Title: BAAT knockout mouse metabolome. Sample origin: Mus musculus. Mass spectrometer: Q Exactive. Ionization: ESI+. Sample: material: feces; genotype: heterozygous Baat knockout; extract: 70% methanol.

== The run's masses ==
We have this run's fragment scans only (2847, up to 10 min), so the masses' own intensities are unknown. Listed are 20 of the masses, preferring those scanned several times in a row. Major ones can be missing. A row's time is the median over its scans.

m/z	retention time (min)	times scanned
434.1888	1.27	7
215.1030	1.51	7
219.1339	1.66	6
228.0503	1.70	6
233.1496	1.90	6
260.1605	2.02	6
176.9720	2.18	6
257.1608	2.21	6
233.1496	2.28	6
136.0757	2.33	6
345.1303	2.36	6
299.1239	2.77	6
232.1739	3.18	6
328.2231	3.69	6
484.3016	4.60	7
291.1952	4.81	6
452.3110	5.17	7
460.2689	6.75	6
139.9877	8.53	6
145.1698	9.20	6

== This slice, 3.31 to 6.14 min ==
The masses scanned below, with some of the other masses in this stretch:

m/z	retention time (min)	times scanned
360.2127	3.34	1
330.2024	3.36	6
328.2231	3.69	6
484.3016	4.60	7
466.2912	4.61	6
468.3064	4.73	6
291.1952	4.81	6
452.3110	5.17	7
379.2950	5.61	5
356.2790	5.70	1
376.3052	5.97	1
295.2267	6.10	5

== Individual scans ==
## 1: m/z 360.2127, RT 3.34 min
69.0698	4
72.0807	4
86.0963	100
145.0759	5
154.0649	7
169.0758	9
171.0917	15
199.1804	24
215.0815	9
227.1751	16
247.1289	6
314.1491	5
C16H30N3O6+; most likely C16H29N3O6 as [M+H]+. No structure assigned. Estimated probability 0.96.
Candidates for C16H29N3O6 [M+H]+, with the chance of each: Leu-Leu-Asp, CC(C)CC(N)C(=O)NC(CC(C)C)C(=O)NC(CC(=O)O)C(=O)O 12% | Leu-Ile-Asp, CCC(C)C(NC(=O)C(N)CC(C)C)C(=O)NC(CC(=O)O)C(=O)O 3% | none of these 85%
Peak assignments: 69.0698 C5H9+ | 72.0807 C4H10N+ | 86.0963 C5H12N+ | 145.0759 C9H9N2+ | 154.0649 C11H8N+ | 169.0758 C11H9N2+ | 171.0917 C11H11N2+ | 199.1804 C11H23N2O+ (C5H7NO5 lost) | 227.1751 C12H23N2O2+ (C4H7NO4 lost) | 247.1289 C10H19N2O5+ (C6H11NO lost)

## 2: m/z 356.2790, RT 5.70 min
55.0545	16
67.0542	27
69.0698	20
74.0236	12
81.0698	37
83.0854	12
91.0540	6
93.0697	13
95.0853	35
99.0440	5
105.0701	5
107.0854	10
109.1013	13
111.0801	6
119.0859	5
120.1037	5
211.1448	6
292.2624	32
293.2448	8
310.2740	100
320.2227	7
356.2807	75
C20H38NO4+; most likely C20H37NO4 as [M+H]+. No structure assigned. Estimated probability 0.76.
Peak assignments: 55.0545 C4H7+ | 67.0542 C5H7+ | 69.0698 C5H9+ | 74.0236 C2H4NO2+ | 81.0698 C6H9+ | 83.0854 C6H11+ | 91.0540 C7H7+ | 93.0697 C7H9+ | 95.0853 C7H11+ | 99.0440 C5H7O2+ | 105.0701 C8H9+ | 107.0854 C8H11+ | 109.1013 C8H13+ | 111.0801 C7H11O+ | 119.0859 C9H11+ | 292.2624 C19H34NO+ (CH2O2 + H2O lost) | 310.2740 C19H36NO2+ (CH2O2 lost) | 356.2807 precursor

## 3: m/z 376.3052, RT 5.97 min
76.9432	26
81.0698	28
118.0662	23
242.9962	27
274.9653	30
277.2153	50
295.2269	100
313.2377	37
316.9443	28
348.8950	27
Composition C20H42NO5+; not identified further. Estimated probability 0.92.
Candidates for C20H38O5 [M+NH4]+, with the chance of each: ethyl 11-(2-butyl-1,3-dioxolan-2-yl)-3-hydroxyundecanoate, CCCCC1(CCCCCCCCC(O)CC(=O)OCC)OCCO1 10% | ethyl 3-hydroxy-10-(2-pentyl-1,3-dioxolan-2-yl)decanoate, CCCCCC1(CCCCCCCC(O)CC(=O)OCC)OCCO1 7% | 9,13-dihydroxy-12-ethoxy-10-octadecenoic acid, CCCCCC(O)C(C=CC(O)CCCCCCCC(=O)O)OCC 3% | none of these 80%
Peak assignments: 81.0698 C6H9+ | 277.2153 C18H29O2+ | 295.2269 C18H31O3+ | 313.2377 C18H33O4+

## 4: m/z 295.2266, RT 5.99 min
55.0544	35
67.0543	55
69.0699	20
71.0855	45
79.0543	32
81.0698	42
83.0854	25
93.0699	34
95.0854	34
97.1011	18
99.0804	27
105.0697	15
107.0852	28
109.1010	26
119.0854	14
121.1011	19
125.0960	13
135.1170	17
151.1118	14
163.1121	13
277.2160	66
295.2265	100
Composition C18H31O3+; not identified further. Estimated probability 1.00.
Peak assignments: 55.0544 C4H7+ | 67.0543 C5H7+ | 69.0699 C5H9+ | 71.0855 C5H11+ | 79.0543 C6H7+ | 81.0698 C6H9+ | 83.0854 C6H11+ | 93.0699 C7H9+ | 95.0854 C7H11+ | 97.1011 C7H13+ (C11H18O3 lost) | 99.0804 C6H11O+ (C12H20O2 lost) | 105.0697 C8H9+ (C10H22O3 lost) | 107.0852 C8H11+ (C10H20O3 lost) | 109.1010 C8H13+ (C10H18O3 lost) | 119.0854 C9H11+ (C9H20O3 lost) | 121.1011 C9H13+ (C9H18O3 lost) | 125.0960 C8H13O+ (C10H18O2 lost) | 135.1170 C10H15+ (C8H16O3 lost) | 151.1118 C10H15O+ (C8H16O2 lost) | 163.1121 C11H15O+ (C7H16O2 lost) | 277.2160 C18H29O2+ (H2O lost) | 295.2265 precursor

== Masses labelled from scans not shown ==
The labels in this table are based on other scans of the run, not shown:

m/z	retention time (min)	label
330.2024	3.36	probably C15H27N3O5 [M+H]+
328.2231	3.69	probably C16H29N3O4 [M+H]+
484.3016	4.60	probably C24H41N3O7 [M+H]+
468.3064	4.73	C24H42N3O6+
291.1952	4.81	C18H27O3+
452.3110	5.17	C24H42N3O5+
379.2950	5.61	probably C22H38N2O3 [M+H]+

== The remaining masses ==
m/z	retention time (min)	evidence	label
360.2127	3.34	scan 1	probably C16H29N3O6 [M+H]+
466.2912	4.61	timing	probably [M+H-H2O]+ of the molecule that gives 484.3016 (C24H41N3O7)
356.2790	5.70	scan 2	probably C20H37NO4 [M+H]+
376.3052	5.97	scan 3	C20H42NO5+
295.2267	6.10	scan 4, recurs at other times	C18H31O3+ (perhaps background, or a peak's tail)

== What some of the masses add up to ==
- At 4.60 min, 2 masses probably come from one molecule, C24H41N3O7: 484.3016 [M+H]+ and 466.2912 [M+H-H2O]+.